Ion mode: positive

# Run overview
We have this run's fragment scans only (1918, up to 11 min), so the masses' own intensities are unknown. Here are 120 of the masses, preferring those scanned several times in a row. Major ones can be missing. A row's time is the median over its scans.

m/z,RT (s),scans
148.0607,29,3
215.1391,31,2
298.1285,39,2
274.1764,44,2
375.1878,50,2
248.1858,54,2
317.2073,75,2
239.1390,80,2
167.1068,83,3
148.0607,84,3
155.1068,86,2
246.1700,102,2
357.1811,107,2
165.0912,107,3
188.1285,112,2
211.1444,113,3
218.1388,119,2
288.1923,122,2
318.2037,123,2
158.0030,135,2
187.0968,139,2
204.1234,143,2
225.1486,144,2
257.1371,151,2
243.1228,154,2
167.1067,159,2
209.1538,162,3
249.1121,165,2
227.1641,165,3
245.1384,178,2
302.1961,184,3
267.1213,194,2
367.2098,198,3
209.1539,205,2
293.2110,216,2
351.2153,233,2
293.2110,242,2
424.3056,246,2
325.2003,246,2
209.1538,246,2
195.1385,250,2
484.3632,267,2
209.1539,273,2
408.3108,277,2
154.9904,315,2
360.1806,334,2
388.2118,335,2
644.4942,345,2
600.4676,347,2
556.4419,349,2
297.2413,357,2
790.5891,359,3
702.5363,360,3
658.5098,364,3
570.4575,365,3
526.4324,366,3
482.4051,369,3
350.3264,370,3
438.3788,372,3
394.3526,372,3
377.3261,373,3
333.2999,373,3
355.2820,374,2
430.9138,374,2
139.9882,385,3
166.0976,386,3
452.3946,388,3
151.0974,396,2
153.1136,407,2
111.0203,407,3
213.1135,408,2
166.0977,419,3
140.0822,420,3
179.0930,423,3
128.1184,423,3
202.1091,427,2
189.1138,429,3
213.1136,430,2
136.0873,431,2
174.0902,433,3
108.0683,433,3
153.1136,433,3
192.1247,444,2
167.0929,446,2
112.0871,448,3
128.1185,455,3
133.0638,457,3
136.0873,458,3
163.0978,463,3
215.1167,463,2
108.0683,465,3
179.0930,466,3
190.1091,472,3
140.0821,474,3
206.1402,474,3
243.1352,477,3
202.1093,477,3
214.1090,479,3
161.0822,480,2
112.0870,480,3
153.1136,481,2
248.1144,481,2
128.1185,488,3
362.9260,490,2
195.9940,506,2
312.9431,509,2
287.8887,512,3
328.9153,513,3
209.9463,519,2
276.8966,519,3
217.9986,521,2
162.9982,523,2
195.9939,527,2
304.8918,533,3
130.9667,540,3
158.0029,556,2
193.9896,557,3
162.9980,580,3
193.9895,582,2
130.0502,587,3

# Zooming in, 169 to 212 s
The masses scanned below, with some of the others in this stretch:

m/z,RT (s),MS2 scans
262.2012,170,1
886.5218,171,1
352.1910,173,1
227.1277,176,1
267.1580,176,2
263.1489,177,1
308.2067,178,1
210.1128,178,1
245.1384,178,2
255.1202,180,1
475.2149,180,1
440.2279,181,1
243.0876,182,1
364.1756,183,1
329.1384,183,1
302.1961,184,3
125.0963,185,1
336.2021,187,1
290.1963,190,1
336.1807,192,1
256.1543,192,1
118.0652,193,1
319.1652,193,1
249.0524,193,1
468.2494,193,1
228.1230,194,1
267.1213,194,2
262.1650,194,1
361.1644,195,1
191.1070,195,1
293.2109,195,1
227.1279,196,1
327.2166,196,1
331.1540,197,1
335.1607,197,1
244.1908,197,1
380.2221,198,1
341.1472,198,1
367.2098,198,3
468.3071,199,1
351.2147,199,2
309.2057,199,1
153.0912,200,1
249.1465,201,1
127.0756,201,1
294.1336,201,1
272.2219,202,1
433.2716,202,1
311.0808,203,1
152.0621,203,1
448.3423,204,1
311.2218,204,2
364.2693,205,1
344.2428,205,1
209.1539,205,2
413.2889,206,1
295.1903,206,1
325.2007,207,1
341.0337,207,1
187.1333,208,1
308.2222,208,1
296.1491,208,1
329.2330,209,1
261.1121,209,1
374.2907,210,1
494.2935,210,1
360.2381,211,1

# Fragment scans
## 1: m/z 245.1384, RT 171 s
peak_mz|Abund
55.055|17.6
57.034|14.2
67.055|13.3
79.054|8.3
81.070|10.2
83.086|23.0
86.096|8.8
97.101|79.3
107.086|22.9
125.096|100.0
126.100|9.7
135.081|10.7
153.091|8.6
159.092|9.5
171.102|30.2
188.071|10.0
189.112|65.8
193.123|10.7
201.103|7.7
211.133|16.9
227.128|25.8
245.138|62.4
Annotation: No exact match. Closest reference: Diethyl 2-methyl-3-oxosuccinate, CCOC(=O)C(=O)C(C)C(=O)OCC ([M+H]+ 203.0914), shifted by +42.0470 (+C3H6). Likely C12H20O5, observed as [M+H]+. The scaffold is a hypothesis.
Peak formulas, by exact mass: 245.138 C12H21O5+ precursor; 189.112 C9H17O4+ (C3H4O lost); 171.102 C9H15O3+ (C3H6O2 lost); 153.091 C9H13O2+ (C3H8O3 lost); 135.081 C9H11O+; 125.096 C8H13O+ (C4H8O4 lost); 107.086 C8H11+ (C4H10O5 lost); 97.101 C7H13+ (C5H8O5 lost); 83.086 C6H11+ (C6H10O5 lost); 81.070 C6H9+ (C6H12O5 lost); 79.054 C6H7+ (C6H14O5 lost); 67.055 C5H7+ (C7H14O5 lost); 57.034 C3H5O+ (C9H16O4 lost); 55.055 C4H7+ (C8H14O5 lost)

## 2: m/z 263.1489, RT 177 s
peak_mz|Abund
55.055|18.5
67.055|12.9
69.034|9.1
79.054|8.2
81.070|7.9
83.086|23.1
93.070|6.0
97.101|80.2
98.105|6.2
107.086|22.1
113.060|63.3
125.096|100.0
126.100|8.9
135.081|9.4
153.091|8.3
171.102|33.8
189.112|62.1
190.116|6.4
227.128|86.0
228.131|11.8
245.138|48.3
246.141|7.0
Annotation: Tentative: MG 9:1;O2 (C12H22O6, [M+H]+). Class: monoacylglycerol.
Peak formulas, by exact mass: 245.138 C12H21O5+ (H2O lost); 227.128 C12H19O4+ (2 H2O lost); 189.112 C9H17O4+ (C3H6O2 lost); 171.102 C9H15O3+ (C3H8O3 lost); 153.091 C9H13O2+; 135.081 C9H11O+; 125.096 C8H13O+ (C4H10O5 lost); 107.086 C8H11+; 97.101 C7H13+ (C5H10O6 lost); 93.070 C7H9+; 83.086 C6H11+ (C6H12O6 lost); 81.070 C6H9+ (C6H14O6 lost); 79.054 C6H7+; 69.034 C4H5O+ (C8H18O5 lost); 67.055 C5H7+ (C7H16O6 lost); 55.055 C4H7+

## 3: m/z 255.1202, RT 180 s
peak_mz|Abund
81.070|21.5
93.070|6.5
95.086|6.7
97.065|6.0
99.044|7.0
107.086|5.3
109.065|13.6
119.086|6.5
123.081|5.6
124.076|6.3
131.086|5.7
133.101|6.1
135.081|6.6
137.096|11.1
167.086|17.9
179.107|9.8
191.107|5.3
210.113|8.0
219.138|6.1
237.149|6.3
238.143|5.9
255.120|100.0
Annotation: Ion C11H20NaO5+, likely [M+Na]+ of C11H20O5; structure open. Another ion of the same compound would help confirm this.
Peak formulas, by exact mass: 255.120 C11H20NaO5+ precursor; 179.107 C11H15O2+; 137.096 C9H13O+; 135.081 C9H11O+; 133.101 C10H13+; 131.086 C10H11+; 123.081 C8H11O+; 119.086 C9H11+; 109.065 C7H9O+; 107.086 C8H11+; 99.044 C5H7O2+ (C6H13NaO3 lost); 97.065 C6H9O+ (C5H11NaO4 lost); 95.086 C7H11+ (C4H9NaO5 lost); 93.070 C7H9+; 81.070 C6H9+ (C5H11NaO5 lost)

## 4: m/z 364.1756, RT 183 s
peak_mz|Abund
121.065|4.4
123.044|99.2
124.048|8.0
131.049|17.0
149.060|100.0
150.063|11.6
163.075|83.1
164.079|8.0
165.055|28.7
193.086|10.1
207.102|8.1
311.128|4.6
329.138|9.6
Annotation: Ion C19H26NO6+, likely [M+NH4]+ of C19H22O6; structure open. Likely class: Diarylheptanoids.
Peak formulas, by exact mass: 329.138 C19H21O5+ (H2O + NH3 lost); 311.128 C19H19O4+ (2 H2O + NH3 lost); 207.102 C12H15O3+ (C7H11NO3 lost); 193.086 C11H13O3+ (C8H13NO3 lost); 165.055 C9H9O3+ (C10H17NO3 lost); 163.075 C10H11O2+; 149.060 C9H9O2+; 131.049 C9H7O+; 123.044 C7H7O2+; 121.065 C8H9O+
Chance of each structure for C19H22O6 [M+NH4]+: Hirsutanonol, O=C(CCc1ccc(O)c(O)c1)CC(O)CCc1ccc(O)c(O)c1, p=42%; 1,7-bis(3,4-dihydroxyphenyl)-6-hydroxyheptan-3-one, O=C(CCc1ccc(O)c(O)c1)CCC(O)Cc1ccc(O)c(O)c1, p=28%; none of these, p=30%

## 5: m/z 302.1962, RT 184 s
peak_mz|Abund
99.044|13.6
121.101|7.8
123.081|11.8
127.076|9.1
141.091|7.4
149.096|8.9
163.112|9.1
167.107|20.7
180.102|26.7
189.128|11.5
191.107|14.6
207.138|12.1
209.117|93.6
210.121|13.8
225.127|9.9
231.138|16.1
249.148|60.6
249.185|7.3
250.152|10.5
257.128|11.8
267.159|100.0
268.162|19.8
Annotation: Ion C15H28NO5+, likely [M+NH4]+ of C15H24O5; structure open.
Peak formulas, by exact mass: 267.159 C15H23O4+ (H2O + NH3 lost); 249.148 C15H21O3+ (2 H2O + NH3 lost); 231.138 C15H19O2+; 209.117 C12H17O3+; 207.138 C13H19O2+; 191.107 C12H15O2+; 189.128 C13H17O+; 167.107 C10H15O2+ (C5H13NO3 lost); 163.112 C11H15O+; 149.096 C10H13O+; 141.091 C8H13O2+ (C7H15NO3 lost); 127.076 C7H11O2+ (C8H17NO3 lost); 123.081 C8H11O+ (C7H17NO4 lost); 121.101 C9H13+ (C6H15NO5 lost); 99.044 C5H7O2+

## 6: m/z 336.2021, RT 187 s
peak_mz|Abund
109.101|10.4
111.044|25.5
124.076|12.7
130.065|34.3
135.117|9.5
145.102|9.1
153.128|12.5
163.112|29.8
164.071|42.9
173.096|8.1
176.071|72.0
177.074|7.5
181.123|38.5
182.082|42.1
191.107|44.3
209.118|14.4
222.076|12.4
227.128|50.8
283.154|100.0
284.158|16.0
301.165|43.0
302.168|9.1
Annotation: Composition C15H30NO7+; not identified further.
Peak formulas, by exact mass: 301.165 C15H25O6+ (H2O + NH3 lost); 283.154 C15H23O5+ (2 H2O + NH3 lost); 227.128 C12H19O4+; 209.118 C12H17O3+; 191.107 C12H15O2+; 182.082 C9H12NO3+; 181.123 C11H17O2+; 176.071 C10H10NO2+; 173.096 C12H13O+; 164.071 C9H10NO2+; 163.112 C11H15O+; 153.128 C10H17O+ (C5H13NO6 lost); 145.102 C11H13+; 135.117 C10H15+; 111.044 C6H7O2+; 109.101 C8H13+

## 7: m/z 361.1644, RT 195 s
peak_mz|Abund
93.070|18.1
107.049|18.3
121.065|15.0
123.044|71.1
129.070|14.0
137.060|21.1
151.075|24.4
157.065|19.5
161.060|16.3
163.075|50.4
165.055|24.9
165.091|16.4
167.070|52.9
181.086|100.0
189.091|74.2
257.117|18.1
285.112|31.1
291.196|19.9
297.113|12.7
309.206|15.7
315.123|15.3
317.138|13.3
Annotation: Composition C20H25O6+; not identified further.
Peak formulas, by exact mass: 317.138 C18H21O5+ (C2H4O lost); 315.123 C18H19O5+ (C2H6O lost); 297.113 C18H17O4+; 285.112 C17H17O4+ (C3H8O2 lost); 257.117 C16H17O3+ (C4H8O3 lost); 189.091 C12H13O2+ (C8H12O4 lost); 181.086 C10H13O3+ (C10H12O3 lost); 167.070 C9H11O3+ (C11H14O3 lost); 165.091 C10H13O2+ (C10H12O4 lost); 165.055 C9H9O3+ (C11H16O3 lost); 163.075 C10H11O2+ (C10H14O4 lost); 161.060 C10H9O2+; 157.065 C11H9O+; 151.075 C9H11O2+; 137.060 C8H9O2+; 129.070 C10H9+; 123.044 C7H7O2+; 121.065 C8H9O+; 107.049 C7H7O+; 93.070 C7H9+

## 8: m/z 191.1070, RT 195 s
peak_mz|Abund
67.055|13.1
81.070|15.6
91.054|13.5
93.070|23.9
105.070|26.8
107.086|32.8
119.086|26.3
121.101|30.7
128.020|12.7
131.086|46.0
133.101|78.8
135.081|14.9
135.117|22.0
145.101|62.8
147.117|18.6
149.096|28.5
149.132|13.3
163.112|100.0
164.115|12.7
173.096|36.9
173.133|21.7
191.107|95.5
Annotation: Composition C12H15O2+; not identified further.
Peak formulas, by exact mass: 191.107 C12H15O2+ precursor; 173.096 C12H13O+ (H2O lost); 163.112 C11H15O+ (CO lost); 149.096 C10H13O+ (C2H2O lost); 147.117 C11H15+ (CO2 lost); 145.101 C11H13+ (CH2O2 lost); 135.117 C10H15+ (C2O2 lost); 135.081 C9H11O+ (C3H4O lost); 133.101 C10H13+ (C2H2O2 lost); 131.086 C10H11+ (C2H4O2 lost); 121.101 C9H13+ (C3H2O2 lost); 119.086 C9H11+ (C3H4O2 lost); 107.086 C8H11+ (C4H4O2 lost); 105.070 C8H9+ (C4H6O2 lost); 93.070 C7H9+ (C5H6O2 lost); 91.054 C7H7+ (C5H8O2 lost); 81.070 C6H9+ (C6H6O2 lost); 67.055 C5H7+ (C7H8O2 lost)

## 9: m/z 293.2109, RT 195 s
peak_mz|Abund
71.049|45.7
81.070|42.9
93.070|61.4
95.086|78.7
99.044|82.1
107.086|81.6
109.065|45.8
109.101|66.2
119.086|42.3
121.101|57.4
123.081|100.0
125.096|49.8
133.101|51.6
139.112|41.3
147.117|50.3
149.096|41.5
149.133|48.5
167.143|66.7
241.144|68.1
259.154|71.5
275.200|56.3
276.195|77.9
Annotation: Composition C18H29O3+; not identified further.
Peak formulas, by exact mass: 275.200 C18H27O2+ (H2O lost); 167.143 C11H19O+ (C7H10O2 lost); 149.133 C11H17+ (C7H12O3 lost); 149.096 C10H13O+ (C8H16O2 lost); 147.117 C11H15+ (C7H14O3 lost); 139.112 C9H15O+ (C9H14O2 lost); 133.101 C10H13+ (C8H16O3 lost); 125.096 C8H13O+ (C10H16O2 lost); 123.081 C8H11O+ (C10H18O2 lost); 121.101 C9H13+ (C9H16O3 lost); 119.086 C9H11+ (C9H18O3 lost); 109.101 C8H13+ (C10H16O3 lost); 109.065 C7H9O+ (C11H20O2 lost); 107.086 C8H11+ (C10H18O3 lost); 99.044 C5H7O2+ (C13H22O lost); 95.086 C7H11+ (C11H18O3 lost); 93.070 C7H9+; 81.070 C6H9+; 71.049 C4H7O+

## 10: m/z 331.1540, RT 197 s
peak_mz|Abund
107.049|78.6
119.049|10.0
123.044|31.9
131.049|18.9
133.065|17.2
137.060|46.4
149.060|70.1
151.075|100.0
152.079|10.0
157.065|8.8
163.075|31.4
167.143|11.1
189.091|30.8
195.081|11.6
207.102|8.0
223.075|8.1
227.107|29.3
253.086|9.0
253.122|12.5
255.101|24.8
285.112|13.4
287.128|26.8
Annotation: Composition C19H23O5+; not identified further.
Peak formulas, by exact mass: 287.128 C17H19O4+ (C2H4O lost); 285.112 C17H17O4+ (C2H6O lost); 255.101 C16H15O3+ (C3H8O2 lost); 253.122 C17H17O2+ (C2H6O3 lost); 253.086 C16H13O3+; 227.107 C15H15O2+ (C4H8O3 lost); 207.102 C12H15O3+ (C7H8O2 lost); 195.081 C14H11O+ (C5H12O4 lost); 189.091 C12H13O2+ (C7H10O3 lost); 167.143 C11H19O+ (C8H4O4 lost); 163.075 C10H11O2+ (C9H12O3 lost); 157.065 C11H9O+ (C8H14O4 lost); 151.075 C9H11O2+ (C10H12O3 lost); 149.060 C9H9O2+ (C10H14O3 lost); 137.060 C8H9O2+ (C11H14O3 lost); 133.065 C9H9O+ (C10H14O4 lost); 131.049 C9H7O+; 123.044 C7H7O2+; 119.049 C8H7O+; 107.049 C7H7O+

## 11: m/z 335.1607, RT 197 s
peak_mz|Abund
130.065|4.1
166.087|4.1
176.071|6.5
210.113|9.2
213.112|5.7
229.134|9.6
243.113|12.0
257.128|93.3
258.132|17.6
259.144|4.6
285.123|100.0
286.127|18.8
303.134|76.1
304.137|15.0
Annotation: Ion C17H23N2O5+, likely [M+H]+ of C17H22N2O5; structure open.
Peak formulas, by exact mass: 303.134 C16H19N2O4+ (CH4O lost); 285.123 C16H17N2O3+; 259.144 C15H19N2O2+ (C2H4O3 lost); 257.128 C15H17N2O2+ (C2H6O3 lost); 243.113 C14H15N2O2+ (C3H8O3 lost); 229.134 C14H17N2O+ (C3H6O4 lost); 213.112 C11H17O4+ (C6H6N2O lost); 210.113 C11H16NO3+ (C6H7NO2 lost); 176.071 C10H10NO2+ (C7H13NO3 lost); 166.087 C9H12NO2+ (C8H11NO3 lost); 130.065 C9H8N+

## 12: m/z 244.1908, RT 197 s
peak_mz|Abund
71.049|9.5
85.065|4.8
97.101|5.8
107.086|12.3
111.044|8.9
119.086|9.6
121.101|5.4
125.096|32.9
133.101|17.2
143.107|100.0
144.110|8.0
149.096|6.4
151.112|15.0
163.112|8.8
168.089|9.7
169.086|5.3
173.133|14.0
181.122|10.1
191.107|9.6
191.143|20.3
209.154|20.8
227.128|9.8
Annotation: Ion C13H26NO3+, likely [M+NH4]+ of C13H22O3; structure open.
Peak formulas, by exact mass: 209.154 C13H21O2+ (H2O + NH3 lost); 191.143 C13H19O+ (2 H2O + NH3 lost); 181.122 C11H17O2+; 173.133 C13H17+; 163.112 C11H15O+; 151.112 C10H15O+; 149.096 C10H13O+; 143.107 C8H15O2+ (C5H11NO lost); 133.101 C10H13+; 125.096 C8H13O+ (C5H13NO2 lost); 121.101 C9H13+; 119.086 C9H11+; 111.044 C6H7O2+; 107.086 C8H11+; 97.101 C7H13+ (C6H13NO3 lost); 85.065 C5H9O+ (C8H17NO2 lost); 71.049 C4H7O+ (C9H19NO2 lost)

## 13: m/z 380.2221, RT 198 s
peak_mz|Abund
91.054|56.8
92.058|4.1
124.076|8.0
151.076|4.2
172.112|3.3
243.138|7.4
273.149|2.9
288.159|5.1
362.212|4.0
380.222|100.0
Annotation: [M+H]+ of C24H29NO3. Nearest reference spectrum donepezil, COc1cc2c(cc1OC)C(=O)C(CC1CCN(Cc3ccccc3)CC1)C2; the fit is partial, so an isomer is as likely. Belongs to Organoheterocyclic compounds > Piperidines.
Peak formulas, by exact mass: 380.222 C24H30NO3+ precursor; 362.212 C24H28NO2+ (H2O lost); 288.159 C17H22NO3+ (C7H8 lost); 273.149 C17H21O3+ (C7H9N lost); 243.138 C16H19O2+ (C8H11NO lost); 172.112 C12H14N+; 151.076 C9H11O2+; 91.054 C7H7+

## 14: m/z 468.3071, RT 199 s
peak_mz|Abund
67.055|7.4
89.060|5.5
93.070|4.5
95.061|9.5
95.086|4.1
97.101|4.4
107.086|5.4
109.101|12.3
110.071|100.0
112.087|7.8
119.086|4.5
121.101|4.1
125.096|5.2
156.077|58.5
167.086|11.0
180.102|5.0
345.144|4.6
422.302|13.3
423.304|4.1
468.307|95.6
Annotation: Ion C24H42N3O6+, likely [M+H]+ of C24H41N3O6; structure open.
Peak formulas, by exact mass: 468.307 C24H42N3O6+ precursor; 422.302 C23H40N3O4+ (CH2O2 lost); 180.102 C10H14NO2+; 167.086 C13H11+; 156.077 C6H10N3O2+; 125.096 C8H13O+; 121.101 C9H13+; 119.086 C9H11+; 112.087 C5H10N3+; 110.071 C5H8N3+; 109.101 C8H13+; 107.086 C8H11+; 97.101 C7H13+; 95.086 C7H11+; 95.061 C5H7N2+; 93.070 C7H9+; 67.055 C5H7+

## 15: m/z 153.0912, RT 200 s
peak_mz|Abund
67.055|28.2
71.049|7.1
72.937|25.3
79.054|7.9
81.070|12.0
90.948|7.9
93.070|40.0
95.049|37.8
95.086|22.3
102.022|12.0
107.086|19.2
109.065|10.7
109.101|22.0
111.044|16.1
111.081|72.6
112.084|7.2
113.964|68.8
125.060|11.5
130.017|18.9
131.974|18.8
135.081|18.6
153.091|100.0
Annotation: Composition C9H13O2+; not identified further.
Peak formulas, by exact mass: 153.091 C9H13O2+ precursor; 135.081 C9H11O+ (H2O lost); 125.060 C7H9O2+ (C2H4 lost); 111.081 C7H11O+ (C2H2O lost); 111.044 C6H7O2+ (C3H6 lost); 109.101 C8H13+ (CO2 lost); 109.065 C7H9O+ (C2H4O lost); 107.086 C8H11+ (CH2O2 lost); 95.086 C7H11+ (C2H2O2 lost); 95.049 C6H7O+ (C3H6O lost); 93.070 C7H9+ (C2H4O2 lost); 81.070 C6H9+ (C3H4O2 lost); 79.054 C6H7+ (C3H6O2 lost); 71.049 C4H7O+ (C5H6O lost); 67.055 C5H7+ (C4H6O2 lost)

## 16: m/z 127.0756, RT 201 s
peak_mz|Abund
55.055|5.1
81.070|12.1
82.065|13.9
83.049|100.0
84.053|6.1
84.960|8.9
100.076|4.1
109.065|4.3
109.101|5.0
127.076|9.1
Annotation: Composition C7H11O2+; not identified further.
Peak formulas, by exact mass: 127.076 C7H11O2+ precursor; 109.065 C7H9O+ (H2O lost); 83.049 C5H7O+ (C2H4O lost); 81.070 C6H9+ (CH2O2 lost); 55.055 C4H7+ (C3H4O2 lost)

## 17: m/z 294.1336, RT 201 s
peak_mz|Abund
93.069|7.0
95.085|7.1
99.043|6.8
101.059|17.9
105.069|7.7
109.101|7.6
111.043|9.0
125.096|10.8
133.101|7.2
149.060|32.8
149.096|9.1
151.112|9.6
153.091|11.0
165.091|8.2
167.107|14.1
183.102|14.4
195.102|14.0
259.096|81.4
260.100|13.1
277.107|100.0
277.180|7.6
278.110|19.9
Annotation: Ion C15H20NO5+, likely [M+NH4]+ of C15H16O5; structure open.
Peak formulas, by exact mass: 277.107 C15H17O5+ (NH3 lost); 259.096 C15H15O4+ (H2O + NH3 lost); 195.102 C11H15O3+ (C4H5NO2 lost); 183.102 C10H15O3+ (C5H5NO2 lost); 167.107 C10H15O2+ (C5H5NO3 lost); 165.091 C10H13O2+ (C5H7NO3 lost); 153.091 C9H13O2+ (C6H7NO3 lost); 151.112 C10H15O+ (C5H5NO4 lost); 149.096 C10H13O+ (C5H7NO4 lost); 149.060 C9H9O2+ (C6H11NO3 lost); 133.101 C10H13+ (C5H7NO5 lost); 125.096 C8H13O+ (C7H7NO4 lost); 111.043 C6H7O2+ (C9H13NO3 lost); 109.101 C8H13+ (C7H7NO5 lost); 105.069 C8H9+ (C7H11NO5 lost); 101.059 C5H9O2+ (C10H11NO3 lost); 99.043 C5H7O2+ (C10H13NO3 lost); 95.085 C7H11+ (C8H9NO5 lost); 93.069 C7H9+
Chance of each structure for C15H16O5 [M+NH4]+: CC(=CC(=O)CC(C)c1ccc(C(=O)O)cc1)C(=O)O (in silico), p=13%; none of these, p=87%

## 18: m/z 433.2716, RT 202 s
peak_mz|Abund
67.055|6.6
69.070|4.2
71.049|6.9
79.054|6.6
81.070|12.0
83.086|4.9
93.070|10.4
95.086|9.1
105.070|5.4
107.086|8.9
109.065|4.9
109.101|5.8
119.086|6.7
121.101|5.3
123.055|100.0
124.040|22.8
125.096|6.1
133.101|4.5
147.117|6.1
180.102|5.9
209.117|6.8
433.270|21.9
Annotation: Fragments with one fitting formula: 147.117 C11H15+, 125.096 C8H13O+, 124.040 C6H6NO2+, 123.055 C6H7N2O+, 121.101 C9H13+, 119.086 C9H11+, 109.101 C8H13+, 107.086 C8H11+, 105.070 C8H9+, 95.086 C7H11+, 93.070 C7H9+, 81.070 C6H9+, 79.054 C6H7+, 71.049 C4H7O+, 67.055 C5H7+. Formula candidates: C24H37N2O5+ 0.30. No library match.

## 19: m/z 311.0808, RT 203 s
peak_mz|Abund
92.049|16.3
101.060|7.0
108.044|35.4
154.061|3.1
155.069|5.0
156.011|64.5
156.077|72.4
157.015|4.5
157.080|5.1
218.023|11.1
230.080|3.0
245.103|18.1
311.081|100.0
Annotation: [M+H]+ of Sulfadimethoxine (C12H14N4O4S); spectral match. COc1cc(NS(=O)(=O)c2ccc(N)cc2)nc(OC)n1 Alternative with the same formula: Sulfadoxine (COc1ncnc(NS(=O)(=O)c2ccc(N)cc2)c1OC). (Benzene and substituted derivatives).
Peak formulas, by exact mass: 311.081 C12H15N4O4S+ precursor; 245.103 C12H13N4O2+ (H2O2S lost); 218.023 C6H8N3O4S+ (C6H7N lost); 156.077 C6H10N3O2+ (C6H5NO2S lost); 156.011 C6H6NO2S+ (C6H9N3O2 lost); 154.061 C6H8N3O2+ (C6H7NO2S lost); 108.044 C6H6NO+; 92.049 C6H6N+

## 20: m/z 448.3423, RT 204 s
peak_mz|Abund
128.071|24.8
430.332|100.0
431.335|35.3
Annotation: Composition C27H46NO4+; not identified further. Likely class: Steroids and steroid derivatives.
Peak formulas, by exact mass: 430.332 C27H44NO3+ (H2O lost); 128.071 C6H10NO2+

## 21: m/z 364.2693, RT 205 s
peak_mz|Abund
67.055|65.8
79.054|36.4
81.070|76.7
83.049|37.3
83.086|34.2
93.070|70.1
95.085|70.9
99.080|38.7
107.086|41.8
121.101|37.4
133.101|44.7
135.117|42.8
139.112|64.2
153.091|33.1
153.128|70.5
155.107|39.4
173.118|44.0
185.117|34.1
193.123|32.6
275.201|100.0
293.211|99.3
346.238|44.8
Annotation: Ion C18H38NO6+, likely [M+NH4]+ of C18H34O6; structure open.
Peak formulas, by exact mass: 293.211 C18H29O3+; 275.201 C18H27O2+; 193.123 C12H17O2+; 185.117 C10H17O3+; 173.118 C9H17O3+ (C9H21NO3 lost); 155.107 C9H15O2+; 153.128 C10H17O+; 153.091 C9H13O2+; 139.112 C9H15O+; 135.117 C10H15+; 133.101 C10H13+; 121.101 C9H13+; 107.086 C8H11+; 99.080 C6H11O+; 95.085 C7H11+; 93.070 C7H9+; 83.086 C6H11+; 83.049 C5H7O+; 81.070 C6H9+; 79.054 C6H7+; 67.055 C5H7+

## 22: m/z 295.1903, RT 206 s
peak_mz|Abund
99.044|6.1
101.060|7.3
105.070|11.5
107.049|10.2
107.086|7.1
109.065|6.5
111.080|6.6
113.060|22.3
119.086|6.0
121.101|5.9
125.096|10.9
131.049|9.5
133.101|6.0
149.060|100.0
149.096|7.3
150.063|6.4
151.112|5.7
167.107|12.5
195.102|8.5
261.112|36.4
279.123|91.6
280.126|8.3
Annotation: Ion C17H27O4+, likely [M+H]+ of C17H26O4; structure open.
Peak formulas, by exact mass: 195.102 C11H15O3+ (C6H12O lost); 167.107 C10H15O2+ (C7H12O2 lost); 151.112 C10H15O+ (C7H12O3 lost); 149.096 C10H13O+ (C7H14O3 lost); 149.060 C9H9O2+ (C8H18O2 lost); 133.101 C10H13+ (C7H14O4 lost); 131.049 C9H7O+; 125.096 C8H13O+ (C9H14O3 lost); 121.101 C9H13+ (C8H14O4 lost); 119.086 C9H11+ (C8H16O4 lost); 113.060 C6H9O2+ (C11H18O2 lost); 111.080 C7H11O+ (C10H16O3 lost); 109.065 C7H9O+ (C10H18O3 lost); 107.086 C8H11+ (C9H16O4 lost); 107.049 C7H7O+ (C10H20O3 lost); 105.070 C8H9+ (C9H18O4 lost); 101.060 C5H9O2+ (C12H18O2 lost); 99.044 C5H7O2+ (C12H20O2 lost)

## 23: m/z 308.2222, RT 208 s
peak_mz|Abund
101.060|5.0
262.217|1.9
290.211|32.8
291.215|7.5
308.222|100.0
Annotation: Composition C18H30NO3+; not identified further.
Peak formulas, by exact mass: 308.222 C18H30NO3+ precursor; 290.211 C18H28NO2+ (H2O lost); 262.217 C17H28NO+ (CH2O2 lost); 101.060 C5H9O2+

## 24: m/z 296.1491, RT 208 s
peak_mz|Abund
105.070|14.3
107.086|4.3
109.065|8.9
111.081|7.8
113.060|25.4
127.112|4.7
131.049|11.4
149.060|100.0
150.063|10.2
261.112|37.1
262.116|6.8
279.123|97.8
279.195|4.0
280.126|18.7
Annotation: Ion C15H22NO5+, likely [M+NH4]+ of C15H18O5; structure open.
Peak formulas, by exact mass: 279.123 C15H19O5+ (NH3 lost); 261.112 C15H17O4+ (H2O + NH3 lost); 149.060 C9H9O2+ (C6H13NO3 lost); 131.049 C9H7O+ (C6H15NO4 lost); 127.112 C8H15O+ (C7H7NO4 lost); 113.060 C6H9O2+ (C9H13NO3 lost); 111.081 C7H11O+ (C8H11NO4 lost); 109.065 C7H9O+ (C8H13NO4 lost); 107.086 C8H11+ (C7H11NO5 lost); 105.070 C8H9+ (C7H13NO5 lost)
Chance of each structure for C15H18O5 [M+NH4]+: CC(CC(=O)CC(C)c1ccc(C(=O)O)cc1)C(=O)O (in silico), p=12%; none of these, p=88%

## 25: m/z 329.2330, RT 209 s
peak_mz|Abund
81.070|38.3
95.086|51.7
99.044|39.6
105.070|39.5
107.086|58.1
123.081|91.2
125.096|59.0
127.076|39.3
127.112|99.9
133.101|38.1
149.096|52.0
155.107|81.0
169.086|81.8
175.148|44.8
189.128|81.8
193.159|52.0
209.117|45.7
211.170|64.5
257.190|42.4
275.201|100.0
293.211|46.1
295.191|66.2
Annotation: Composition C18H33O5+; not identified further.
Peak formulas, by exact mass: 295.191 C17H27O4+; 293.211 C18H29O3+ (2 H2O lost); 275.201 C18H27O2+ (3 H2O lost); 257.190 C18H25O+; 211.170 C13H23O2+ (C5H10O3 lost); 193.159 C13H21O+ (C5H12O4 lost); 175.148 C13H19+; 169.086 C9H13O3+ (C9H20O2 lost); 155.107 C9H15O2+ (C9H18O3 lost); 149.096 C10H13O+; 133.101 C10H13+; 127.112 C8H15O+; 127.076 C7H11O2+; 125.096 C8H13O+; 123.081 C8H11O+; 107.086 C8H11+; 105.070 C8H9+; 99.044 C5H7O2+; 95.086 C7H11+; 81.070 C6H9+

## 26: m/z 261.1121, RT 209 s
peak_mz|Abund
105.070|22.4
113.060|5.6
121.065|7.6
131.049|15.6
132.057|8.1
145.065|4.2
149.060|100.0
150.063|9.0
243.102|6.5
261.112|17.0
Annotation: Appears at about the same time as scan 24, and the two masses fit one molecule, C15H18O5, as [M+NH4]+ there and [M+H-H2O]+ here. So this ion is probably C15H17O4+.
Peak formulas, by exact mass: 261.112 C15H17O4+ precursor; 243.102 C15H15O3+ (H2O lost); 149.060 C9H9O2+ (C6H8O2 lost); 145.065 C10H9O+ (C5H8O3 lost); 131.049 C9H7O+ (C6H10O3 lost); 121.065 C8H9O+ (C7H8O3 lost); 113.060 C6H9O2+ (C9H8O2 lost); 105.070 C8H9+ (C7H8O4 lost)

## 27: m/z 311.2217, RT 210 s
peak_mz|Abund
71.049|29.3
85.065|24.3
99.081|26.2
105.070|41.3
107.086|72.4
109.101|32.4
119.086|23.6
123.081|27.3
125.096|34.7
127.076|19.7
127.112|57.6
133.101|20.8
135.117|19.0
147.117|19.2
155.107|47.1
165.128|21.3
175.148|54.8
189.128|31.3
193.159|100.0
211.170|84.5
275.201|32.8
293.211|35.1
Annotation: Composition C18H31O4+; not identified further.
Peak formulas, by exact mass: 293.211 C18H29O3+ (H2O lost); 275.201 C18H27O2+ (2 H2O lost); 211.170 C13H23O2+ (C5H8O2 lost); 193.159 C13H21O+ (C5H10O3 lost); 175.148 C13H19+ (C5H12O4 lost); 165.128 C11H17O+ (C7H14O3 lost); 155.107 C9H15O2+ (C9H16O2 lost); 147.117 C11H15+ (C7H16O4 lost); 135.117 C10H15+ (C8H16O4 lost); 133.101 C10H13+ (C8H18O4 lost); 127.112 C8H15O+ (C10H16O3 lost); 127.076 C7H11O2+ (C11H20O2 lost); 125.096 C8H13O+ (C10H18O3 lost); 123.081 C8H11O+ (C10H20O3 lost); 119.086 C9H11+ (C9H20O4 lost); 109.101 C8H13+; 107.086 C8H11+; 105.070 C8H9+; 99.081 C6H11O+; 85.065 C5H9O+; 71.049 C4H7O+

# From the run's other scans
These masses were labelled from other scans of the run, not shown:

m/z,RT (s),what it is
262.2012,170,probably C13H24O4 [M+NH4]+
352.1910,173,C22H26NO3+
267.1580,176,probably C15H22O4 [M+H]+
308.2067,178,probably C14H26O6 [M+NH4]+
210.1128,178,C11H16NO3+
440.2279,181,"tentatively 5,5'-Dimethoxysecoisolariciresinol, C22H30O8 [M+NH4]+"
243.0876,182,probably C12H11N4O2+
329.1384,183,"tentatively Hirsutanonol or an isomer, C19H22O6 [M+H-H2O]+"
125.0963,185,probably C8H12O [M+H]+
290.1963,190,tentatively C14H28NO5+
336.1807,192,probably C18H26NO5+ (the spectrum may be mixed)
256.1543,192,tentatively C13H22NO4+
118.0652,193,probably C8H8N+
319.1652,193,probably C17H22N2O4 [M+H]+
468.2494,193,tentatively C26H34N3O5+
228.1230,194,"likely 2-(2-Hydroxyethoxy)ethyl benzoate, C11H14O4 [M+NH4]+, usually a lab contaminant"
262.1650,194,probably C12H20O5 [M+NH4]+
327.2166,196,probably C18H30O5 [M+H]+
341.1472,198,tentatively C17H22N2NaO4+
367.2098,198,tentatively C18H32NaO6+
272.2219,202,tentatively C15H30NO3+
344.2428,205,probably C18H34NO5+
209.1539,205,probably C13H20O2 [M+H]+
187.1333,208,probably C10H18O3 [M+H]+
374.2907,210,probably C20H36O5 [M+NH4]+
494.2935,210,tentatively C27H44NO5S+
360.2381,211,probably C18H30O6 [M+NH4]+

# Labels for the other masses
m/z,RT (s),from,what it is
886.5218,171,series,"probably an ethoxylated polymer, in a series 44.026 Da apart in neutral mass"
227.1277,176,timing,probably [M+H-2H2O]+ of the molecule that gives 263.1489 (tentatively MG 9:1;O2 or an isomer)
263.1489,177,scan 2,"tentatively MG 9:1;O2 or an isomer, C12H22O6 [M+H]+"
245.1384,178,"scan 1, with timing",probably [M+H-H2O]+ of the molecule that gives 263.1489 (tentatively MG 9:1;O2 or an isomer)
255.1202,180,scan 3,probably C11H20O5 [M+Na]+
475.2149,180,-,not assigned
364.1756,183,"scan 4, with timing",probably [M+NH4]+ of the molecule that gives 329.1384 (tentatively Hirsutanonol or an isomer)
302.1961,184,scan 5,probably C15H24O5 [M+NH4]+
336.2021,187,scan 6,C15H30NO7+
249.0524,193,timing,"probably [M+K]+ of the molecule that gives 228.1230 (likely 2-(2-Hydroxyethoxy)ethyl benzoate), usually a lab contaminant"
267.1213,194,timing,probably [M+Na]+ of the molecule that gives 262.1650 (C12H20O5)
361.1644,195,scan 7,C20H25O6+
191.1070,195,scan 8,C12H15O2+
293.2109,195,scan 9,C18H29O3+
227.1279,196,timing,probably [M+H-H2O]+ of the molecule that gives 262.1650 (C12H20O5)
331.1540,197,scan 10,C19H23O5+
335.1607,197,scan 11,probably C17H22N2O5 [M+H]+
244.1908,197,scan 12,probably C13H22O3 [M+NH4]+
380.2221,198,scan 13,"tentatively donepezil or an isomer, C24H29NO3 [M+H]+"
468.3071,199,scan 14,probably C24H41N3O6 [M+H]+
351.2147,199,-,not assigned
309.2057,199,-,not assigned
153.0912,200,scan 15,C9H13O2+
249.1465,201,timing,probably [M+Na]+ of the molecule that gives 244.1908 (C13H22O3)
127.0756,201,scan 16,C7H11O2+
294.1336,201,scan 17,probably C15H16O5 [M+NH4]+
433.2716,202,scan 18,not assigned
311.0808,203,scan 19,"putatively Sulfadimethoxine or an isomer, C12H14N4O4S [M+H]+, often an added standard"
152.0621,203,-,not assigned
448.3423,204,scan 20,C27H46NO4+
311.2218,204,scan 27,C18H31O4+
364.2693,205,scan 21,probably C18H34O6 [M+NH4]+
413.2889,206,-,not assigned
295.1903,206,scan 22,probably C17H26O4 [M+H]+
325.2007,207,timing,probably [M+H-H2O]+ of the molecule that gives 360.2381 (C18H30O6)
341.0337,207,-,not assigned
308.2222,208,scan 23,C18H30NO3+
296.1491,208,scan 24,probably C15H18O5 [M+NH4]+
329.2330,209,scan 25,C18H33O5+
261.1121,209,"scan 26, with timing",probably [M+H-H2O]+ of the molecule that gives 296.1491 (C15H18O5)

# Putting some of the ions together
- At 177 s, 3 masses probably come from one molecule, tentatively MG 9:1;O2 or an isomer (C12H22O6): 263.1489 [M+H]+, 245.1384 [M+H-H2O]+ and 227.1277 [M+H-2H2O]+.
- At 183 s, 2 masses probably come from one molecule, tentatively Hirsutanonol or an isomer (C19H22O6): 329.1384 [M+H-H2O]+ and 364.1756 [M+NH4]+.
- At 194 s, 2 masses probably come from one molecule, likely 2-(2-Hydroxyethoxy)ethyl benzoate (C11H14O4), usually a lab contaminant: 228.1230 [M+NH4]+ and 249.0524 [M+K]+.
- At 194 s, 3 masses probably come from one molecule, C12H20O5: 262.1650 [M+NH4]+, 267.1213 [M+Na]+ and 227.1279 [M+H-H2O]+.
- At 197 s, 2 masses probably come from one molecule, C13H22O3: 244.1908 [M+NH4]+ and 249.1465 [M+Na]+.
- At 208 s, 2 masses probably come from one molecule, C15H18O5: 296.1491 [M+NH4]+ and 261.1121 [M+H-H2O]+.
- At 211 s, 2 masses probably come from one molecule, C18H30O6: 360.2381 [M+NH4]+ and 325.2007 [M+H-H2O]+.